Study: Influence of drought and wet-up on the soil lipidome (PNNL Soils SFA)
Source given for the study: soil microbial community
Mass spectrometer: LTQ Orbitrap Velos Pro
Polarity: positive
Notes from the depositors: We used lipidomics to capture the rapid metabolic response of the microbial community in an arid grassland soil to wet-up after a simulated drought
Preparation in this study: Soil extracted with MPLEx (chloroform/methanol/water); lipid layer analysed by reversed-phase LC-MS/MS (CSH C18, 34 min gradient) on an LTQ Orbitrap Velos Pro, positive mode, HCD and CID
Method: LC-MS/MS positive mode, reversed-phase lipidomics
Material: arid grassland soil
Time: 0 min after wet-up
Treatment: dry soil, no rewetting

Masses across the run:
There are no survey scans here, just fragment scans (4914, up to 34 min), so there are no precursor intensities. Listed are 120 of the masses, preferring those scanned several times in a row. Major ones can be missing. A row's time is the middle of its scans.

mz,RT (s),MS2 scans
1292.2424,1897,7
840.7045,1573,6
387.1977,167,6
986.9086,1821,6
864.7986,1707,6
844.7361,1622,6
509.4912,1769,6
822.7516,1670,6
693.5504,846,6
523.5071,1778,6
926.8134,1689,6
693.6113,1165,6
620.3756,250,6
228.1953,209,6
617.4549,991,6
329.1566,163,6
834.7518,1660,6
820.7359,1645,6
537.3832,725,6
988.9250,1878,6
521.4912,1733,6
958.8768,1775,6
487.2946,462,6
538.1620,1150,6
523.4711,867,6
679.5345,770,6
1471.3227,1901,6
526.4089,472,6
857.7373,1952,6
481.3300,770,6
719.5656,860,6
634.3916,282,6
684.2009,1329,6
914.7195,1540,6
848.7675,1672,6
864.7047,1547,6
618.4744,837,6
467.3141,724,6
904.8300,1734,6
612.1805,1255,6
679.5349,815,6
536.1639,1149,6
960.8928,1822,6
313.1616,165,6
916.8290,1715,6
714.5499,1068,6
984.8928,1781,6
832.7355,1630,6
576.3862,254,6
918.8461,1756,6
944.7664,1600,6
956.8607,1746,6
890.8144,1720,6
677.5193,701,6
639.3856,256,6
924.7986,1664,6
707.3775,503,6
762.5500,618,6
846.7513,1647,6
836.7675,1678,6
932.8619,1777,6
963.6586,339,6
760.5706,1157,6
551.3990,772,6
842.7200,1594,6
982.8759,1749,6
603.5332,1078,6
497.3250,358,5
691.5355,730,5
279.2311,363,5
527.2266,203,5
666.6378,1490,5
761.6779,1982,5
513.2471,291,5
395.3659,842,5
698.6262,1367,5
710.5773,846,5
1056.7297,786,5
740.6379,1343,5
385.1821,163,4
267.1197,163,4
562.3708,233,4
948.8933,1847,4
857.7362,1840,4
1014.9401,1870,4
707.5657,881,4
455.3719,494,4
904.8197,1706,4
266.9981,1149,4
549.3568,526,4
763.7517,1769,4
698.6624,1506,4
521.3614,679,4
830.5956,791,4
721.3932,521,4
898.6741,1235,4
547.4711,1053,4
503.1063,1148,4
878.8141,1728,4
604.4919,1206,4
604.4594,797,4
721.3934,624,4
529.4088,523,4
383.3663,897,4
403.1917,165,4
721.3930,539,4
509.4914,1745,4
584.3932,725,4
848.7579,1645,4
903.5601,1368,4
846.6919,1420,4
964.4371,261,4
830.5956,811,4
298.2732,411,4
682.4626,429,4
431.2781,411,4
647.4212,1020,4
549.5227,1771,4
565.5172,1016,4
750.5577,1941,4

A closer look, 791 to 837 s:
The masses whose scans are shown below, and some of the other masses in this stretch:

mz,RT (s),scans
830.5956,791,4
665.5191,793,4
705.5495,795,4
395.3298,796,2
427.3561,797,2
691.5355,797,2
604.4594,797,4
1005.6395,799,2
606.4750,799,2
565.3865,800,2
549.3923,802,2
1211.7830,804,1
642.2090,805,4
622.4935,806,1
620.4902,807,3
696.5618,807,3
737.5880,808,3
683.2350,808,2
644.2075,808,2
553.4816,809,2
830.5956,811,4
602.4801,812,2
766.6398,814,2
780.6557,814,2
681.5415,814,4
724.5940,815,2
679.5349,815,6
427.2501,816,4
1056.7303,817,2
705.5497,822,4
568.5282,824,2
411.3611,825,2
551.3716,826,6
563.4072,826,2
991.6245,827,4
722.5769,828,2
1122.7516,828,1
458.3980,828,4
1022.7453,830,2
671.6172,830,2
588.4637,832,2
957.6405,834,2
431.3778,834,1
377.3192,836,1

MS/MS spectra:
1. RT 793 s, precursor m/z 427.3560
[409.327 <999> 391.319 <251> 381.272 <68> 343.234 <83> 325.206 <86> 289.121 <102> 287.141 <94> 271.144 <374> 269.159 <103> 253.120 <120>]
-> The ion is C29H47O2+. This scan alone may not settle the call. Much of the strong signal is not assigned to this ion.

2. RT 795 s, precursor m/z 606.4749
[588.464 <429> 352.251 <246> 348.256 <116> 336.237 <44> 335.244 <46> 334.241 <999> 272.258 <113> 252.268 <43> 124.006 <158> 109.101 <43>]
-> Ion formula probably C33H68NO6S+. Estimated probability 0.63.
Peak assignments: 588.464 = C33H66NO5S+ loss of H2O; 352.251 = C17H38NO4S+; 348.256 = C18H38NO3S+; 336.237 = C16H34NO6+; 334.241 = C17H36NO3S+; 272.258 = C16H34NO2+; 252.268 = C17H34N+; 124.006 = C2H6NO3S+; 109.101 = C8H13+

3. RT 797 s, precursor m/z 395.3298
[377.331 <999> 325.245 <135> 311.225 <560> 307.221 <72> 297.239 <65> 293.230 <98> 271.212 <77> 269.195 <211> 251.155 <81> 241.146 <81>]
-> The ion is C28H43O+. This scan alone may not settle the call. Much of the strong signal is not assigned to this ion.

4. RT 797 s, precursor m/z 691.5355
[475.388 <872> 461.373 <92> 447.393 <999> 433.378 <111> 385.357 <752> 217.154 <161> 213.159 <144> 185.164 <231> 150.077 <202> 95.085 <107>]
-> Low-mass fragments fit 150.077 C6H8N5+, 95.085 C7H11+. Formula candidates: C39H71N4O6+, score 0.17.

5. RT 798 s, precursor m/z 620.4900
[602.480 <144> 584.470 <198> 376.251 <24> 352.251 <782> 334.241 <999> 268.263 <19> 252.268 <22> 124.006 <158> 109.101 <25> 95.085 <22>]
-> [M+H]+ of C34H69NO6S; a weak lead is Sulfobacin A, CC(C)CCCCCCCCCCCC(O)CC(=O)NC(CS(=O)(=O)O)C(O)CCCCCCCCCCCC(C)C or something close to it. Estimated probability 0.53. Likely class: Fatty Acyls.
Peak assignments: 602.480 = C34H68NO5S+ loss of H2O; 584.470 = C34H66NO4S+ loss of 2 H2O; 352.251 = C17H38NO4S+; 334.241 = C17H36NO3S+; 124.006 = C2H6NO3S+

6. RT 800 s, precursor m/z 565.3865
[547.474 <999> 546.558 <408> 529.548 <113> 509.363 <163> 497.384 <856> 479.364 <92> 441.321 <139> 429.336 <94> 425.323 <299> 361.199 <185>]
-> The ion is C36H53O5+. This scan alone may not settle the call. Much of the strong signal is not assigned to this ion.

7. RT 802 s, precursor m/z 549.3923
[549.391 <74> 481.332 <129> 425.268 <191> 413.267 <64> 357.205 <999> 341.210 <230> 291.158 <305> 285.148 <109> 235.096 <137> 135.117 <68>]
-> Ion formula probably C36H53O4+. Estimated probability 0.79. Likely class: Prenol lipids.
Peak assignments: 549.391 = precursor; 481.332 = C31H45O4+ loss of C5H8; 425.268 = C27H37O4+; 413.267 = C26H37O4+; 357.205 = C22H29O4+; 341.210 = C22H29O3+; 291.158 = C17H23O4+; 285.148 = C18H21O3+; 235.096 = C13H15O4+; 135.117 = C10H15+

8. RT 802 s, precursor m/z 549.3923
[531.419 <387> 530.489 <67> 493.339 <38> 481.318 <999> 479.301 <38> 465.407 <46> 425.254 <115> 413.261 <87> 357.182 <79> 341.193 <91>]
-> Ion formula probably C36H53O4+. This scan alone may not settle the call. Much of the strong signal is not assigned to this ion.

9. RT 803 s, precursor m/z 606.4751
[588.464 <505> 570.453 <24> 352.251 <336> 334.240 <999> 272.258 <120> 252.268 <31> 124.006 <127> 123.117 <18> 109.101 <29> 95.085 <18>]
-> Ion formula probably C33H68NO6S+. Estimated probability 0.67.
Peak assignments: 588.464 = C33H66NO5S+ loss of H2O; 352.251 = C17H38NO4S+; 334.240 = C17H36NO3S+; 272.258 = C16H34NO2+; 124.006 = C2H6NO3S+

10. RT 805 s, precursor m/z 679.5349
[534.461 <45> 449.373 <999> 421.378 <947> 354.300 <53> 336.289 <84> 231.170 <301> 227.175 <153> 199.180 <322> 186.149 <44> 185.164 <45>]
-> Formula candidates: C36H76N2O7P+, score 0.17.

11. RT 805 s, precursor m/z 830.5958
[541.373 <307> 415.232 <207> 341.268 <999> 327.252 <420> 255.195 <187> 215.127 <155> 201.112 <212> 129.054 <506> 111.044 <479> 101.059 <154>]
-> Ion C45H84NO12+, likely [M+NH4]+ of C45H80O12; structure open. Estimated probability 0.83.
Peak assignments: 541.373 = C30H53O8+; 415.232 = C21H35O8+; 341.268 = C20H37O4+; 327.252 = C19H35O4+; 255.195 = C15H27O3+; 215.127 = C11H19O4+; 201.112 = C10H17O4+; 129.054 = C6H9O3+; 111.044 = C6H7O2+; 101.059 = C5H9O2+

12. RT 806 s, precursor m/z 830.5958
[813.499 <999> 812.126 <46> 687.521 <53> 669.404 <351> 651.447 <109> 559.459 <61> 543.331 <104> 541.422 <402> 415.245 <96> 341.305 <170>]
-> Ion formula probably C45H84NO12+. This scan alone may not settle the call. Much of the strong signal is not assigned to this ion.

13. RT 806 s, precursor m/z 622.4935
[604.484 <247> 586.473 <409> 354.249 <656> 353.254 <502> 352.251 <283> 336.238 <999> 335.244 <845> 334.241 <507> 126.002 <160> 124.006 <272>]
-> Losses from the precursor: H2O to 604.484, 2 H2O to 586.473.

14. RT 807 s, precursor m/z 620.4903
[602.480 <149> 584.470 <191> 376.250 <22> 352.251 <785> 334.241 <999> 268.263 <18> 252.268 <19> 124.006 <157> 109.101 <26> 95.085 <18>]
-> [M+H]+ of C34H69NO6S; a weak lead is Sulfobacin A, CC(C)CCCCCCCCCCCC(O)CC(=O)NC(CS(=O)(=O)O)C(O)CCCCCCCCCCCC(C)C or something close to it. Estimated probability 0.53. Likely class: Fatty Acyls.
Peak assignments: 602.480 = C34H68NO5S+ loss of H2O; 584.470 = C34H66NO4S+ loss of 2 H2O; 352.251 = C17H38NO4S+; 334.241 = C17H36NO3S+; 124.006 = C2H6NO3S+

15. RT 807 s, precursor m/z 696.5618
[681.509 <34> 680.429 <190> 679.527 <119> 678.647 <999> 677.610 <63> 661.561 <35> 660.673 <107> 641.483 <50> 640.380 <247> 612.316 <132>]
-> Likely inorganic or metal-containing ion. Estimated probability 0.65.

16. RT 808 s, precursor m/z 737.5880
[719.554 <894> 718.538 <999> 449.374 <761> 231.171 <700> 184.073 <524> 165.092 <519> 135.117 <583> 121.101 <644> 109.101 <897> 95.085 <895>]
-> Low-mass fragments fit 135.117 C10H15+, 121.101 C9H13+, 109.101 C8H13+, 95.085 C7H11+.

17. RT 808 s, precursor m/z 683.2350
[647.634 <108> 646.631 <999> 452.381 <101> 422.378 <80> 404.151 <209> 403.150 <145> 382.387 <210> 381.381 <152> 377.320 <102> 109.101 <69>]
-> Low-mass fragments fit 109.101 C8H13+.

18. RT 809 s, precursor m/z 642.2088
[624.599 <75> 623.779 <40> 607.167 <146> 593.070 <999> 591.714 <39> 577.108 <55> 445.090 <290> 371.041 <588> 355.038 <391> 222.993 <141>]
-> Likely siloxane background ion. This scan alone may not settle the call. Estimated probability 0.93.

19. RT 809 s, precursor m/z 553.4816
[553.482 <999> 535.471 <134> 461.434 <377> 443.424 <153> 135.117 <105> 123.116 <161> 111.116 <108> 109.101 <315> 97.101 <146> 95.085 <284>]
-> Ion formula probably C34H65O5+.
Peak assignments: 553.482 = precursor; 535.471 = C34H63O4+ loss of H2O; 461.434 = C31H57O2+ loss of C3H8O3; 443.424 = C31H55O+; 135.117 = C10H15+; 123.116 = C9H15+; 111.116 = C8H15+; 109.101 = C8H13+; 97.101 = C7H13+; 95.085 = C7H11+

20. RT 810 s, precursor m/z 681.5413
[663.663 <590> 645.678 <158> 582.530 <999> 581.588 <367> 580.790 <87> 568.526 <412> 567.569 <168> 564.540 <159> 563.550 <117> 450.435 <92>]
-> Likely inorganic or metal-containing ion. Estimated probability 0.65.

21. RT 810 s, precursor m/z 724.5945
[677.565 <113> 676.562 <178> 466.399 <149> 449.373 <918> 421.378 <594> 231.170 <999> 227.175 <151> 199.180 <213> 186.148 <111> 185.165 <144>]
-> Not annotated.

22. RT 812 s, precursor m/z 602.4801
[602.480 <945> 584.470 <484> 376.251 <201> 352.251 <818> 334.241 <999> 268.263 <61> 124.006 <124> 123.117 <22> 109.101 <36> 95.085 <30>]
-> Ion formula probably C34H68NO5S+. This ion alone may not settle the call. Estimated probability 0.87.
Peak assignments: 602.480 = precursor; 584.470 = C34H66NO4S+ loss of H2O; 376.251 = C19H38NO4S+; 352.251 = C17H38NO4S+; 334.241 = C17H36NO3S+; 268.263 = C17H34NO+; 124.006 = C2H6NO3S+

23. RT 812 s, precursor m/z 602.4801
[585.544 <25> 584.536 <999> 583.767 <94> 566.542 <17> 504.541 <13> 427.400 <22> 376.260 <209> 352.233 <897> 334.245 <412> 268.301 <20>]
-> Ion formula probably C34H68NO5S+. This ion alone may not settle the call. Much of the strong signal is not assigned to this ion.

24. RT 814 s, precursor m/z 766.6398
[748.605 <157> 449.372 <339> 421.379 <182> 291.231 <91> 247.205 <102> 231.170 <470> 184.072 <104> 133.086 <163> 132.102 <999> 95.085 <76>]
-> Low-mass fragments fit 133.086 C6H13O3+, 132.102 C6H14NO2+, 95.085 C7H11+.

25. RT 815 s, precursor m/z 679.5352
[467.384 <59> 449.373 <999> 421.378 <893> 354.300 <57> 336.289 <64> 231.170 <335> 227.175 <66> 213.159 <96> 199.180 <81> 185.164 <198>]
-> Formula candidates: C36H76N2O7P+, score 0.16.

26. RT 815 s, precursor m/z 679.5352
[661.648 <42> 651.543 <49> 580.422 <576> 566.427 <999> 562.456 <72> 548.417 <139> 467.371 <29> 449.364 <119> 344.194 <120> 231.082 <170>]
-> Formula candidates: C36H76N2O7P+, score 0.15.

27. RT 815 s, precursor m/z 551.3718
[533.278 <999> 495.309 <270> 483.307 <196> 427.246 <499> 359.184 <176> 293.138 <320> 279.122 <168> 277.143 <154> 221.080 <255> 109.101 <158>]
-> Ion formula probably C35H51O5+. Estimated probability 0.72. Likely class: Prenol lipids.
Candidates for C35H50O5 [M+H]+, with the chance of each: CC(C)=CCCC1(C)C(CC=C(C)C)CC2(CC=C(C)C)C(=O)C1(C(=O)C(C)C)C(=O)C1=C2OC(C)(C)C2OC12 (in silico) 0.06; CC(C)=CCCC(C)=CCC12CC3C(C4OC4(C)C)C(CC=C(C)C)(C1=O)C(=O)C(C(=O)C(C)C)(C2=O)C3(C)C 0.04; something else 0.90
Peak assignments: 495.309 = C31H43O5+ loss of C4H8; 483.307 = C30H43O5+ loss of C5H8; 427.246 = C26H35O5+; 359.184 = C21H27O5+; 293.138 = C16H21O5+; 279.122 = C15H19O5+; 277.143 = C16H21O4+; 221.080 = C12H13O4+; 109.101 = C8H13+

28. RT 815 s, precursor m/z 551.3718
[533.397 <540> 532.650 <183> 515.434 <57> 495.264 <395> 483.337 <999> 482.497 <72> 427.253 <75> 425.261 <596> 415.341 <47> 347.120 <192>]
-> Ion formula probably C35H51O5+. This scan alone may not settle the call. Much of the strong signal is not assigned to this ion.

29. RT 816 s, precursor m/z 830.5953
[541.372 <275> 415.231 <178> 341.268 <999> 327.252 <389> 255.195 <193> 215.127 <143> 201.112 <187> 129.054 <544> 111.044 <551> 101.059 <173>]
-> Ion C45H84NO12+, likely [M+NH4]+ of C45H80O12; structure open. Estimated probability 0.83.
Peak assignments: 541.372 = C30H53O8+; 415.231 = C21H35O8+; 341.268 = C20H37O4+; 327.252 = C19H35O4+; 255.195 = C15H27O3+; 215.127 = C11H19O4+; 201.112 = C10H17O4+; 129.054 = C6H9O3+; 111.044 = C6H7O2+; 101.059 = C5H9O2+

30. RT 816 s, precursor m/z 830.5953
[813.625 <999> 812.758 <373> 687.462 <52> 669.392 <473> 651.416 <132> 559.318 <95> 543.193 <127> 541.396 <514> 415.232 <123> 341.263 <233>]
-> Ion formula probably C45H84NO12+. This scan alone may not settle the call. Much of the strong signal is not assigned to this ion.

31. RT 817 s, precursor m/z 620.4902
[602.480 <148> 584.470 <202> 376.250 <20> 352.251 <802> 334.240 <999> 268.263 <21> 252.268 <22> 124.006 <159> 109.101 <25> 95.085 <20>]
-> [M+H]+ of C34H69NO6S; a weak lead is Sulfobacin A, CC(C)CCCCCCCCCCCC(O)CC(=O)NC(CS(=O)(=O)O)C(O)CCCCCCCCCCCC(C)C or something close to it. Estimated probability 0.53. Likely class: Fatty Acyls.
Peak assignments: 602.480 = C34H68NO5S+ loss of H2O; 584.470 = C34H66NO4S+ loss of 2 H2O; 352.251 = C17H38NO4S+; 334.240 = C17H36NO3S+; 124.006 = C2H6NO3S+

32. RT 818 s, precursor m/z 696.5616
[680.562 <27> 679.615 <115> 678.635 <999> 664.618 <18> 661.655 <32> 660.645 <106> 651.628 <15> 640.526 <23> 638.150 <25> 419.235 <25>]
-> Likely inorganic or metal-containing ion. Estimated probability 0.65.

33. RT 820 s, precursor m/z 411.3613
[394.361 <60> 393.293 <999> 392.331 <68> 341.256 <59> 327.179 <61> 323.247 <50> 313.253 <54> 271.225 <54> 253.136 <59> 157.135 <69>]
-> Ion formula probably C29H47O+. This scan alone may not settle the call.

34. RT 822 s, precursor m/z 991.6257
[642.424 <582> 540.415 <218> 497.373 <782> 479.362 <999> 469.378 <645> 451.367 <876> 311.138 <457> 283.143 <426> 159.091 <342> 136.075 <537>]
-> Low-mass fragments fit 159.091 C10H11N2+, 136.075 C8H10NO+.

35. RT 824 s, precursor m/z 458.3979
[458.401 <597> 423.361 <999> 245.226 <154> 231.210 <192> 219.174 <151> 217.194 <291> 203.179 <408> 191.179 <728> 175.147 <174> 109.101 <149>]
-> Losses from the precursor: H2O + NH3 to 423.361. Formula candidates: C30H52NO2+, score 0.83. If right, neutral C30H51NO2, [M+H]+. If C30H52NO2+: fragments: 423.361 C30H47O+, 245.226 C18H29+, 231.210 C17H27+, 219.174 C15H23O+, 217.194 C16H25+, 203.179 C15H23+, 191.179 C14H23+, 175.147 C13H19+, 109.101 C8H13+.

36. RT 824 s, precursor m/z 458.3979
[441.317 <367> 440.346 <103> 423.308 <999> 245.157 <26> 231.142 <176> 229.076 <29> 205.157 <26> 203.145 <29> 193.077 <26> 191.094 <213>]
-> Ion formula probably C30H52NO2+. This scan alone may not settle the call. Much of the strong signal is not assigned to this ion.

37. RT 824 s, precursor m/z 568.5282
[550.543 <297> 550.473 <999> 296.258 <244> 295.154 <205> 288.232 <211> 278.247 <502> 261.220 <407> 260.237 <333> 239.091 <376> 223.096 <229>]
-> No confident match or formula.

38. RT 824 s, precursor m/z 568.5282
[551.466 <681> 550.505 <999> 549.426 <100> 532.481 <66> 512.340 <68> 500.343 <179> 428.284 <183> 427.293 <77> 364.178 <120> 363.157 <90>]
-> Ion formula probably C35H70NO4+. Much of the strong signal is not assigned to this ion.

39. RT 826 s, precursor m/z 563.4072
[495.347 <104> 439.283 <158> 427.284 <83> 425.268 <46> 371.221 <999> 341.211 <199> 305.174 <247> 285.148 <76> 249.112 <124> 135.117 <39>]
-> Losses from the precursor: C5H8 to 495.347. Formula candidates: C37H55O4+, score 0.77. If C37H55O4+: fragments: 495.347 C32H47O4+, 439.283 C28H39O4+, 427.284 C27H39O4+, 425.268 C27H37O4+, 371.221 C23H31O4+, 341.211 C22H29O3+, 305.174 C18H25O4+, 285.148 C18H21O3+, 249.112 C14H17O4+.

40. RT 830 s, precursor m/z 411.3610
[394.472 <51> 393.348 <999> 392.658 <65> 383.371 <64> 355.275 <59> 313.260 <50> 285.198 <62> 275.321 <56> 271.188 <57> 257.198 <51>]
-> Ion formula probably C29H47O+. This scan alone may not settle the call.

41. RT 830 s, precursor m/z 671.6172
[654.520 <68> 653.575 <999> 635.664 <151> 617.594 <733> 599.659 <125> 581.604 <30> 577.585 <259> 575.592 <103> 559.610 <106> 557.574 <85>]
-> Likely inorganic or metal-containing ion. Estimated probability 0.65.

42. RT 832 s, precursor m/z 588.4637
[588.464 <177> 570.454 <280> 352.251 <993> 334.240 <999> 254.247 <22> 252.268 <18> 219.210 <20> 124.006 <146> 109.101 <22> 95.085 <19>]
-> [M+H]+ of C33H65NO5S; a weak lead is CCCCCCC=CCCCCCCCC(=O)NC(CS(=O)(=O)O)C(O)CCCCCCCCCCCCCC or something close to it. Estimated probability 0.59. Likely class: Fatty Acyls.
Peak assignments: 588.464 = precursor; 570.454 = C33H64NO4S+ loss of H2O; 352.251 = C17H38NO4S+; 334.240 = C17H36NO3S+; 124.006 = C2H6NO3S+

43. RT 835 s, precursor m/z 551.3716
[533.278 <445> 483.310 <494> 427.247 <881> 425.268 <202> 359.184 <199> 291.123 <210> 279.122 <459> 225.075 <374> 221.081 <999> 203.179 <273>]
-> Ion formula probably C35H51O5+. Estimated probability 0.72. Likely class: Prenol lipids.
Candidates for C35H50O5 [M+H]+, with the chance of each: CC(C)=CCCC1(C)C(CC=C(C)C)CC2(CC=C(C)C)C(=O)C1(C(=O)C(C)C)C(=O)C1=C2OC(C)(C)C2OC12 (in silico) 0.06; CC(C)=CCCC(C)=CCC12CC3C(C4OC4(C)C)C(CC=C(C)C)(C1=O)C(=O)C(C(=O)C(C)C)(C2=O)C3(C)C 0.04; something else 0.90
Peak assignments: 483.310 = C30H43O5+ loss of C5H8; 427.247 = C26H35O5+; 425.268 = C27H37O4+; 359.184 = C21H27O5+; 291.123 = C16H19O5+; 279.122 = C15H19O5+; 225.075 = C11H13O5+; 221.081 = C12H13O4+; 203.179 = C15H23+

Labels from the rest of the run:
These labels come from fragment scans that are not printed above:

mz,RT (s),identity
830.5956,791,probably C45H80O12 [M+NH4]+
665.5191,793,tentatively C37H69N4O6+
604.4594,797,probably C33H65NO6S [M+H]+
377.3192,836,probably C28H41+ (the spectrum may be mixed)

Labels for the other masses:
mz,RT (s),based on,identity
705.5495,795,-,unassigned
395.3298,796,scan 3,probably C28H43O+ (the spectrum may be mixed)
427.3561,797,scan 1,probably C29H47O2+ (the spectrum may be mixed)
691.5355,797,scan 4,unassigned
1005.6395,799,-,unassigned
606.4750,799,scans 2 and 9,tentatively C33H68NO6S+
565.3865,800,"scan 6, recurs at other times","probably C36H53O5+ (the spectrum may be mixed) (perhaps background, or a peak's tail)"
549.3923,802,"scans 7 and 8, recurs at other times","tentatively C36H53O4+ (perhaps background, or a peak's tail)"
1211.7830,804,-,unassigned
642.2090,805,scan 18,probably a siloxane background ion
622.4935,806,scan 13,unassigned
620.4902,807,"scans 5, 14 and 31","tentatively Sulfobacin A or an isomer, C34H69NO6S [M+H]+"
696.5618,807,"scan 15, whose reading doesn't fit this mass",unassigned
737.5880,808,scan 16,unassigned
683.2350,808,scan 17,unassigned
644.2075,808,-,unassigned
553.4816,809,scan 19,tentatively C34H65O5+
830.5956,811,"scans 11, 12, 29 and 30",probably C45H80O12 [M+NH4]+
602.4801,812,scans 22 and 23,tentatively C34H68NO5S+
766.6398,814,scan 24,unassigned
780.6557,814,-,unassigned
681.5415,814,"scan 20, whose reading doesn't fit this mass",unassigned
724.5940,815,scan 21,unassigned
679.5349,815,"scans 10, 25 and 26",unassigned
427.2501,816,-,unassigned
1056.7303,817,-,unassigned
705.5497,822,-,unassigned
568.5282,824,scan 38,tentatively C35H70NO4+ (the spectrum may be mixed)
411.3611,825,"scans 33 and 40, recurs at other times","tentatively C29H47O+ (perhaps background, or a peak's tail)"
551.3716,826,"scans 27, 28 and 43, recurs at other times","tentatively C35H51O5+ (perhaps background, or a peak's tail)"
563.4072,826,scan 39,unassigned
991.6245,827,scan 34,unassigned
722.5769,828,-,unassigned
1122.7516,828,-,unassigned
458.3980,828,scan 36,tentatively C30H52NO2+ (the spectrum may be mixed)
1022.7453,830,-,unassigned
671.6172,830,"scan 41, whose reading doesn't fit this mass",unassigned
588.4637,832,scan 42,"tentatively CCCCCCC=CCCCCCCCC(=O)NC(CS(=O)(=O)O)C(O)CCCCCCCCCCCCCC or an isomer, C33H65NO5S [M+H]+"
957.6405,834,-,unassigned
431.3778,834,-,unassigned